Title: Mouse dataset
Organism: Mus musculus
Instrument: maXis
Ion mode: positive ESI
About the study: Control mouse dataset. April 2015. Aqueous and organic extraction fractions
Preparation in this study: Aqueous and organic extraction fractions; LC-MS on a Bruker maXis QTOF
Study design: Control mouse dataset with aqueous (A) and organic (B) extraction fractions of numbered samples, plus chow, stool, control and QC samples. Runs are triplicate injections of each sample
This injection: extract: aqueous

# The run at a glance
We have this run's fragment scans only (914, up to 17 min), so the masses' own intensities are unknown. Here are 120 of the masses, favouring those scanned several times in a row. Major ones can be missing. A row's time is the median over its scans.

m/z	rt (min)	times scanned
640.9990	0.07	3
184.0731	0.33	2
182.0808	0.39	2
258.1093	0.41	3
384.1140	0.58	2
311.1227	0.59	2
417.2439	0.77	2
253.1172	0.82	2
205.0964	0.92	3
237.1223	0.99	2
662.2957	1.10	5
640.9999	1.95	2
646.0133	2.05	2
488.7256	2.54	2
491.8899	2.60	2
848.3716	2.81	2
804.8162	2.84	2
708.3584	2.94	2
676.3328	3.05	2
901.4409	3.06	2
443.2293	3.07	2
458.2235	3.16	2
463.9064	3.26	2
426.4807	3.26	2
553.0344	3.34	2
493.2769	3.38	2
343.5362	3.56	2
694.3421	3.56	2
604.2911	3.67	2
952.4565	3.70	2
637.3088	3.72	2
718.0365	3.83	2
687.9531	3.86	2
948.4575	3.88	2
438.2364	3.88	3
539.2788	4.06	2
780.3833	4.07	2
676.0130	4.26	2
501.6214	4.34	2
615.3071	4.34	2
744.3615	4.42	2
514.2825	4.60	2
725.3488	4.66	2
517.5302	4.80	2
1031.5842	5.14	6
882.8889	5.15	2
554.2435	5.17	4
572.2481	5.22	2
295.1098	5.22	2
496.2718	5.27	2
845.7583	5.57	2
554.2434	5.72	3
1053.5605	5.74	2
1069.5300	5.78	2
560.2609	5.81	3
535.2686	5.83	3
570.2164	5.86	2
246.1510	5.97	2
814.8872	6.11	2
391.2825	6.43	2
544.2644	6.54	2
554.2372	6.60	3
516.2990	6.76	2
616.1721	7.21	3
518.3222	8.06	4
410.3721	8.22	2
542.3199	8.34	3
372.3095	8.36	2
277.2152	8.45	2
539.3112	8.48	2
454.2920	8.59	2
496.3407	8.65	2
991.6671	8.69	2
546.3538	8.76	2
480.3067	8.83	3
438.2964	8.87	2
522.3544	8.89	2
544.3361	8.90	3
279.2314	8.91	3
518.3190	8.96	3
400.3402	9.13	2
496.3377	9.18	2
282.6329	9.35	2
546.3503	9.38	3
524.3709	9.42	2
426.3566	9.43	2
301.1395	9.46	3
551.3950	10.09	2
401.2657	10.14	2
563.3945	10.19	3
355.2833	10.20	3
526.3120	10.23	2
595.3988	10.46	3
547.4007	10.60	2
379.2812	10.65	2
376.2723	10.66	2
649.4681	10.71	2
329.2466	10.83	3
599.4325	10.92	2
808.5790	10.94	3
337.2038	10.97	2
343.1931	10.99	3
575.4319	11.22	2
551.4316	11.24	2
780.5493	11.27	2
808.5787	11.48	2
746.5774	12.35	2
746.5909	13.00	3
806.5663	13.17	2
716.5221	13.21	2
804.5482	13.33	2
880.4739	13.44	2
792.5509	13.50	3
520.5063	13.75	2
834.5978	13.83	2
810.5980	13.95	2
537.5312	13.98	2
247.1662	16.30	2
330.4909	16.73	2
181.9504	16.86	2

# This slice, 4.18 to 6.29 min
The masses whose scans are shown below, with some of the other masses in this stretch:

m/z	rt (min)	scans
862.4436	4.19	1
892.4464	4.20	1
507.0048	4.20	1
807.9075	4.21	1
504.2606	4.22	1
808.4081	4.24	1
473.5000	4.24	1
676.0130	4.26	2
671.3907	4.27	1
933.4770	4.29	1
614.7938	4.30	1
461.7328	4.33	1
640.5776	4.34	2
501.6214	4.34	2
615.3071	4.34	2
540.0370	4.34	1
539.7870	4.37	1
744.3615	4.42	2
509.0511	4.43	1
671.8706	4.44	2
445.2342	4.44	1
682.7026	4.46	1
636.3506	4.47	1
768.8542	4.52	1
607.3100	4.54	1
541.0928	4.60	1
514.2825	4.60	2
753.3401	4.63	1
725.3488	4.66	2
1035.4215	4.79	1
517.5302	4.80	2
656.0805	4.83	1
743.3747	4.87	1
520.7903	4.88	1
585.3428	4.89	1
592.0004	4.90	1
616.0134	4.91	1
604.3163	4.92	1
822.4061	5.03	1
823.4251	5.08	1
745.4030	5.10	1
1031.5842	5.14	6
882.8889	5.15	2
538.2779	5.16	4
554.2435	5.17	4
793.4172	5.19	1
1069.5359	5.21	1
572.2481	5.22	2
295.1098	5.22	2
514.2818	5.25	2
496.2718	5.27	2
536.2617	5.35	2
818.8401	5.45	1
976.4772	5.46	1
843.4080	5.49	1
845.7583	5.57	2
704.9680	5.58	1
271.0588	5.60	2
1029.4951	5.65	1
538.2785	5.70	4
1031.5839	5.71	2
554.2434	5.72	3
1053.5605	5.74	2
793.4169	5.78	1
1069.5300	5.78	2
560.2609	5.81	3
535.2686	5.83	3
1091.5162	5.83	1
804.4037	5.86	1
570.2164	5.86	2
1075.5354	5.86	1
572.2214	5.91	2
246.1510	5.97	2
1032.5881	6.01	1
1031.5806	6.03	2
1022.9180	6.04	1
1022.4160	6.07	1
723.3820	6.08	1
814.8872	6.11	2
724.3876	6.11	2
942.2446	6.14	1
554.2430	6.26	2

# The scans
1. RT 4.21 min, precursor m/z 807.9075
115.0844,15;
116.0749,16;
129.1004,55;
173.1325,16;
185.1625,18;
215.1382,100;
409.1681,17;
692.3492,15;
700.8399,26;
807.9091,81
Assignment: Low-mass fragments fit 173.1325 C13H17+.

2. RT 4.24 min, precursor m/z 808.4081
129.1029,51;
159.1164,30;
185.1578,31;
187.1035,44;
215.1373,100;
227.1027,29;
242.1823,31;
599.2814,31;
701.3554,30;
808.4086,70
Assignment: Low-mass fragments fit 159.1164 C12H15+.

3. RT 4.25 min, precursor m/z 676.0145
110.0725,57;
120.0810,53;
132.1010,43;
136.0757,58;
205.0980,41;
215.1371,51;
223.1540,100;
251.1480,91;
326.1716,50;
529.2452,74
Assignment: Low-mass fragments fit 120.0810 C8H10N+. Possible markers: 120.0810 (phenylalanine immonium).

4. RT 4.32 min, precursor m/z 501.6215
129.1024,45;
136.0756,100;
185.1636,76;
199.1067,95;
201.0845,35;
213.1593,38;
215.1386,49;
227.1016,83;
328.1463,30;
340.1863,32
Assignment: No annotation.

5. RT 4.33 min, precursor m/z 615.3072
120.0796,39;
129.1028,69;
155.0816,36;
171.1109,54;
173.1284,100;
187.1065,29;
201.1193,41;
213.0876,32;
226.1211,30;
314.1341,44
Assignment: No confident match or formula.

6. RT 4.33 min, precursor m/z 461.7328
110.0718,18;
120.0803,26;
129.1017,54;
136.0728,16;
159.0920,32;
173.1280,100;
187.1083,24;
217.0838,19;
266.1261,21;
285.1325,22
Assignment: Low-mass fragments fit 120.0803 C8H10N+. Possible markers: 120.0803 (phenylalanine immonium).

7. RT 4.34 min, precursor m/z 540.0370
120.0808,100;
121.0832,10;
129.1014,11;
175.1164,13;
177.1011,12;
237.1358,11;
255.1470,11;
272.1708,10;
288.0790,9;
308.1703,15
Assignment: Low-mass fragments fit 120.0808 C8H10N+. Possible markers: 120.0808 (phenylalanine immonium).

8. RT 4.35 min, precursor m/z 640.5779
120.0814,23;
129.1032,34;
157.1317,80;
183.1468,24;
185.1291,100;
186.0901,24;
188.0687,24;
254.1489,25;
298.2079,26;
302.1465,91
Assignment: Low-mass fragments fit 120.0814 C8H10N+. Possible markers: 120.0814 (phenylalanine immonium).

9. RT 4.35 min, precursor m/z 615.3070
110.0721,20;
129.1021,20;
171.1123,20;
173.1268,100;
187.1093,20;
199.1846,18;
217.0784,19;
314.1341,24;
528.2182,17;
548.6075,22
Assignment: Unknown.

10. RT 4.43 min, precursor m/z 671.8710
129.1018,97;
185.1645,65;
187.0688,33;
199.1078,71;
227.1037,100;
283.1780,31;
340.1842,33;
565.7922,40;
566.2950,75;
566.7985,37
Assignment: Not annotated.

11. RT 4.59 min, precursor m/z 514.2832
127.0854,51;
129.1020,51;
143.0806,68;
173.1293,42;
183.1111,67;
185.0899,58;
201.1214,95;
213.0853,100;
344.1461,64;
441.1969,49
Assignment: Ion formula probably C26H44NO7S+. This spectrum alone may not be enough to confirm it. Much of the strong signal is not assigned to this ion.

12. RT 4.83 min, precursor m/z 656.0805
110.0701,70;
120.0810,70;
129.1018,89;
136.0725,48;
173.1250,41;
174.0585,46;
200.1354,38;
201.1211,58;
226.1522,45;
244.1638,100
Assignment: Low-mass fragments fit 120.0810 C8H10N+. Possible markers: 120.0810 (phenylalanine immonium).

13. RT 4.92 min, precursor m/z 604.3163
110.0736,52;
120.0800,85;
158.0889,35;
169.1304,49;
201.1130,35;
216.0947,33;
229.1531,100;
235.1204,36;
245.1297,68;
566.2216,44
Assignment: Not annotated.

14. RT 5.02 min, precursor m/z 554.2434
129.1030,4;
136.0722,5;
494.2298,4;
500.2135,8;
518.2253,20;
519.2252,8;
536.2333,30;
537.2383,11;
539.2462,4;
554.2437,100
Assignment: Losses from the precursor: H2O to 536.2333, 2 H2O to 518.2253, 3 H2O to 500.2135.

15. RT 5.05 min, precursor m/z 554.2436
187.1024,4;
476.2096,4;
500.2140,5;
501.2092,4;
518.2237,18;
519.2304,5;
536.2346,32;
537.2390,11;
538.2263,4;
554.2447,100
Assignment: Losses from the precursor: H2O to 536.2346, 2 H2O to 518.2237, 3 H2O to 500.2140. Ranked ion formulas (unconfirmed): C30H34F2N3O5+ 0.13.

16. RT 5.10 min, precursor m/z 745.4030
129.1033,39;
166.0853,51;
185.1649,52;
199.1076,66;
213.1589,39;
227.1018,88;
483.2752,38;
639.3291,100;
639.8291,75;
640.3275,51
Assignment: No confident match or formula.

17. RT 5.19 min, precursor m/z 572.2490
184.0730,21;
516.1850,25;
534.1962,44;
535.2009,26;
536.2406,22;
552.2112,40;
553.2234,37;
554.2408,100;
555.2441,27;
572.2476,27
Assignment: Losses from the precursor: H2O to 554.2408, C4H8 to 516.1850.

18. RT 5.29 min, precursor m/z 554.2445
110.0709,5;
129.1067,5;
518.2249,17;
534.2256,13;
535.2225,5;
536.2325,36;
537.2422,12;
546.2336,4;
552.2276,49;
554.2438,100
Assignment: Losses from the precursor: H2O to 536.2325, 2 H2O to 518.2249. Ranked ion formulas (unconfirmed): C27H35F3N3O6+ 0.11.

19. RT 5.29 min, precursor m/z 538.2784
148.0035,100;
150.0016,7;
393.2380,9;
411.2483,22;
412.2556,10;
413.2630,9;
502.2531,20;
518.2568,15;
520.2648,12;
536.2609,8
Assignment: Likely formula C26H45NO7S ([M+Na]+, ion C26H45NNaO7S+). Confidence 0.94. Class: Steroids and steroid derivatives.
Peaks: 520.2648: C26H43NNaO6S+ loss of H2O; 413.2630: C24H38NaO4+ loss of C2H7NO3S
Candidates for C26H45NO7S [M+Na]+, with the chance of each: taurohyocholic acid, CC(CCC(=O)NCCS(=O)(=O)O)C1CCC2C3C(O)C(O)C4CC(O)CCC4(C)C3CCC12C: 0.16; Taurocholic acid, CC(CCC(=O)NCCS(=O)(=O)O)C1CCC2C3C(O)CC4CC(O)CCC4(C)C3CC(O)C12C: 0.12; CC(CCC(=O)NCCS(=O)(=O)O)C1CCC2C3CC(O)C4CC(O)CCC4(C)C3CC(O)C12C: 0.04; CC(CCC(=O)NCCS(=O)(=O)O)C1CCC2C3C(O)CC4CC(O)CCC4(C)C3C(O)CC12C: 0.03; something else: 0.65

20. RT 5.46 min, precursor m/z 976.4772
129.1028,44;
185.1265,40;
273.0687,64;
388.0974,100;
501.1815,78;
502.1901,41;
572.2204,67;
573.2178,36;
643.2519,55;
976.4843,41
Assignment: Not annotated.

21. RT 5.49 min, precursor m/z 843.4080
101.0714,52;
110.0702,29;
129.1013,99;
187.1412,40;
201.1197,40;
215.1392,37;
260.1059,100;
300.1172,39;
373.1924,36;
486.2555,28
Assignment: Low-mass fragments fit 101.0714 C4H9N2O+.

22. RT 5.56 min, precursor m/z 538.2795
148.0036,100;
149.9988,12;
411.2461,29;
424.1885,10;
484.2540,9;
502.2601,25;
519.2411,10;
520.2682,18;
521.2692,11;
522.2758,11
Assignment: Likely formula C26H45NO7S ([M+Na]+, ion C26H45NNaO7S+). Confidence 0.91. Class: Steroids and steroid derivatives.
Peaks: 520.2682: C26H43NNaO6S+ loss of H2O; 149.9988: C5H5NNaOS+
Candidates for C26H45NO7S [M+Na]+, with the chance of each: taurohyocholic acid, CC(CCC(=O)NCCS(=O)(=O)O)C1CCC2C3C(O)C(O)C4CC(O)CCC4(C)C3CCC12C: 0.16; Taurocholic acid, CC(CCC(=O)NCCS(=O)(=O)O)C1CCC2C3C(O)CC4CC(O)CCC4(C)C3CC(O)C12C: 0.12; CC(CCC(=O)NCCS(=O)(=O)O)C1CCC2C3CC(O)C4CC(O)CCC4(C)C3CC(O)C12C: 0.04; CC(CCC(=O)NCCS(=O)(=O)O)C1CCC2C3C(O)CC4CC(O)CCC4(C)C3C(O)CC12C: 0.03; something else: 0.65

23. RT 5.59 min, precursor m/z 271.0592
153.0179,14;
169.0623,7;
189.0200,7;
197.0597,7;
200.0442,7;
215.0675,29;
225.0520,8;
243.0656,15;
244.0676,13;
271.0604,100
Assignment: Composition C15H11O5+; not identified further.

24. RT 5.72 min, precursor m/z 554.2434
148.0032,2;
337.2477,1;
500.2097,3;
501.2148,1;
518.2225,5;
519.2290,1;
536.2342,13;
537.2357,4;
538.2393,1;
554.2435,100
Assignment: Losses from the precursor: H2O to 536.2342, 2 H2O to 518.2225, 3 H2O to 500.2097. Ranked ion formulas (unconfirmed): C23H40NO14+ 0.84. The first would be C23H39NO14 as [M+H]+. Assuming C23H40NO14+: fragments: 536.2342 C23H38NO13+, 518.2225 C23H36NO12+, 500.2097 C23H34NO11+.

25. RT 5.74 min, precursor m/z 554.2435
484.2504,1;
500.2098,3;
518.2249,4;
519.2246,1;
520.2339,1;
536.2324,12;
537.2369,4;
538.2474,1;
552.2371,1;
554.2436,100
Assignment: Losses from the precursor: H2O to 536.2324, 2 H2O to 518.2249, 3 H2O to 500.2098. Ranked ion formulas (unconfirmed): C27H42NO7P2+ 0.87. The first would be C27H41NO7P2 as [M+H]+. Assuming C27H42NO7P2+: assigned product ions: 536.2324 C27H40NO6P2+, 500.2098 C27H36NO4P2+.

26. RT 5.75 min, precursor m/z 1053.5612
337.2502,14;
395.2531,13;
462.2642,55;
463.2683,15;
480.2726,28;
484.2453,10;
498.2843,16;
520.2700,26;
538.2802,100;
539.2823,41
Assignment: Elutes with scan 22, and the two masses fit one molecule, C26H45NO7S, as [M+Na]+ there and [2M+Na]+ here. So this ion is probably C52H90N2NaO14S2+.

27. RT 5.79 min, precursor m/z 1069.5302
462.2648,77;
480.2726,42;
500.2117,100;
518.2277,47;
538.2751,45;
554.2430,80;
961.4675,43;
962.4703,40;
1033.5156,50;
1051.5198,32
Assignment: Losses from the precursor: H2O to 1051.5198, 2 H2O to 1033.5156.

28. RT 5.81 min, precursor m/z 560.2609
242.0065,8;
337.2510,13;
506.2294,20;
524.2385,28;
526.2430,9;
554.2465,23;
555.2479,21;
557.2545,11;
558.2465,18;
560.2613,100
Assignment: Losses from the precursor: 2 H2O to 524.2385, 3 H2O to 506.2294.

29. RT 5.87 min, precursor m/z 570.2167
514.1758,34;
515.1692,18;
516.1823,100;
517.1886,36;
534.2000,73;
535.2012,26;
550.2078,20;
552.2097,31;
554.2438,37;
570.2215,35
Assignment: Losses from the precursor: H2O to 552.2097, HF to 550.2078, 3 H2O to 516.1823.

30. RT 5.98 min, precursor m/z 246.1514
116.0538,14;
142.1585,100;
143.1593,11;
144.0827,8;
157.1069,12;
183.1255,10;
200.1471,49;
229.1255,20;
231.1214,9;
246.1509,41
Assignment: Likely formula C12H23NO2S ([M+H]+, ion C12H24NO2S+). Confidence 0.73. Class: Carboxylic acids and derivatives.
Peaks: 246.1509: C12H24NO2S+ (precursor); 229.1255: C12H21O2S+ loss of NH3; 200.1471: C11H22NS+ loss of CH2O2; 144.0827: C7H14NS+ loss of C5H10O2; 142.1585: C9H20N+ loss of C3H4O2S; 116.0538: C5H10NS+ loss of C7H14O2

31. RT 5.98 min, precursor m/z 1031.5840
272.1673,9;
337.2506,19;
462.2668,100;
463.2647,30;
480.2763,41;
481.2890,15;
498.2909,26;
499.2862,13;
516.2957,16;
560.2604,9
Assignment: Ion formula probably C52H91N2O14S2+. Confidence 0.89.
Peaks: 272.1673: C14H26NO2S+

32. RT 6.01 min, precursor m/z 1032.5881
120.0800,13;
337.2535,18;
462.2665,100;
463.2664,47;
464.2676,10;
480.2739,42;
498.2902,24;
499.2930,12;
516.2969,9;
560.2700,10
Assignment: Ion formula probably C52H91N2O14S2+. The selected precursor is its M+1 isotope peak. Confidence 0.87.

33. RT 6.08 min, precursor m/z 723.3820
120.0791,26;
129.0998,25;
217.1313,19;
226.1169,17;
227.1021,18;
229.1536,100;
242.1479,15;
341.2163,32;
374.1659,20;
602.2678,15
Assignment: Not annotated.

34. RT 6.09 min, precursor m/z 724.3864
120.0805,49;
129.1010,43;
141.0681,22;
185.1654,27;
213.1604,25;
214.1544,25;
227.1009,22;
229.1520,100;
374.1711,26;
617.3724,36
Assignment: Low-mass fragments fit 120.0805 C8H10N+. Possible markers: 120.0805 (phenylalanine immonium).

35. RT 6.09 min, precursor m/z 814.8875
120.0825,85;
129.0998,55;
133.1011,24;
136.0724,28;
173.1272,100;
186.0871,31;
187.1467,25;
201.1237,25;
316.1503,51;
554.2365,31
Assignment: Low-mass fragments fit 133.1011 C10H13+.

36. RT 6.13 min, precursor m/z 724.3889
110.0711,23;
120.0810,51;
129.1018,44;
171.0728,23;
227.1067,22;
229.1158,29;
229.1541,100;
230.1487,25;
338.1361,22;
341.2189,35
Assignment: Low-mass fragments fit 120.0810 C8H10N+. Possible markers: 120.0810 (phenylalanine immonium).

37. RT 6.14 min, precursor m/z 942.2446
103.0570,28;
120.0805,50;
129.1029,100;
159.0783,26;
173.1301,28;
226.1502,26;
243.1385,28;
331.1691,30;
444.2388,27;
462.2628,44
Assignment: Low-mass fragments fit 120.0805 C8H10N+. Possible markers: 120.0805 (phenylalanine immonium).

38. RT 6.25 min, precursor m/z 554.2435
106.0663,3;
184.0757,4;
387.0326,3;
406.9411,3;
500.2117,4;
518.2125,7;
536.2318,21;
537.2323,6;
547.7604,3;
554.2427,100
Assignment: Losses from the precursor: H2O to 536.2318, 3 H2O to 500.2117.

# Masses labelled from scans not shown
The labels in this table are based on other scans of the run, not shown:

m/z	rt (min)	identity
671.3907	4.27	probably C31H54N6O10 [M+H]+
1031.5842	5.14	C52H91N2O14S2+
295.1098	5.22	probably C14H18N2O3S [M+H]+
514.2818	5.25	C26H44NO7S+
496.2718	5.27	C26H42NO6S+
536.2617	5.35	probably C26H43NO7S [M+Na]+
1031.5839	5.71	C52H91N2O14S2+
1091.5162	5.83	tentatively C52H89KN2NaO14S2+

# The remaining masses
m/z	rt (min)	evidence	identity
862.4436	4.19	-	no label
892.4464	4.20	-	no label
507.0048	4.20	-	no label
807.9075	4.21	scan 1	no label
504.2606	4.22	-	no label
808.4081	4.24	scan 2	no label
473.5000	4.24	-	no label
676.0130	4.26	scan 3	no label
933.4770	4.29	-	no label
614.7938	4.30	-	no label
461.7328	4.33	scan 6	no label
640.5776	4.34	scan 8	no label
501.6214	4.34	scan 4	no label
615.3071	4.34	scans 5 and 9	no label
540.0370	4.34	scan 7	no label
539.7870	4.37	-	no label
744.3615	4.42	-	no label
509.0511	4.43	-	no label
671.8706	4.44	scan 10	no label
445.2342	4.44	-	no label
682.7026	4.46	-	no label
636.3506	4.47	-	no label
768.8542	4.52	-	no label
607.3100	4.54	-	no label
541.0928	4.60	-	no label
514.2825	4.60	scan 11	tentatively C26H44NO7S+ (the spectrum may be mixed)
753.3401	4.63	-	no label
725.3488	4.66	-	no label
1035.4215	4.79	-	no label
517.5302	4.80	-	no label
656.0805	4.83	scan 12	no label
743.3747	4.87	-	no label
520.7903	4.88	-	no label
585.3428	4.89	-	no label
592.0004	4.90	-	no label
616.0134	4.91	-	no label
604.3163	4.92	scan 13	no label
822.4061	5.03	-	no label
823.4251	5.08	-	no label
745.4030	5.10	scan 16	no label
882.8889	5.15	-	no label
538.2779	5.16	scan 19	probably C26H45NO7S [M+Na]+
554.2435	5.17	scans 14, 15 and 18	no label
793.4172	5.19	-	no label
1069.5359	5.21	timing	probably [2M+K]+ of the molecule that gives 538.2779 (C26H45NO7S)
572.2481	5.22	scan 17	no label
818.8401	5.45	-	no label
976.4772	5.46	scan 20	no label
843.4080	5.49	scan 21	no label
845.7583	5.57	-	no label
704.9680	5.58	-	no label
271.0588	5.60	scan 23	probably C15H11O5+
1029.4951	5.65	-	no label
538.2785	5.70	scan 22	probably C26H45NO7S [M+Na]+
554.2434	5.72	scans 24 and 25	no label
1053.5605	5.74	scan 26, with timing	probably [2M+Na]+ of the molecule that gives 538.2785 (C26H45NO7S)
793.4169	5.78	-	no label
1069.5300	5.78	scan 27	no label
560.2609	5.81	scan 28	no label
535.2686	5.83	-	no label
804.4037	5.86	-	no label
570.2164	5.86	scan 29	no label
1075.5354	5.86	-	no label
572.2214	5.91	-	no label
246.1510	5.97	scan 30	probably C12H23NO2S [M+H]+
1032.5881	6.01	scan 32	perhaps an isotope peak of C52H91N2O14S2+
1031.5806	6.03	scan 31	tentatively C52H91N2O14S2+
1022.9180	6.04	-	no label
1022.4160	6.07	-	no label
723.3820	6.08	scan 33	no label
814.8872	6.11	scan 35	no label
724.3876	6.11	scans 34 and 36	no label
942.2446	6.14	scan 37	no label
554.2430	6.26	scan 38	no label

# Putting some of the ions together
- At 5.16 min, 2 masses probably come from one molecule, C26H45NO7S: 538.2779 [M+Na]+ and 1069.5359 [2M+K]+.
- At 5.70 min, 2 masses probably come from one molecule, C26H45NO7S: 538.2785 [M+Na]+ and 1053.5605 [2M+Na]+.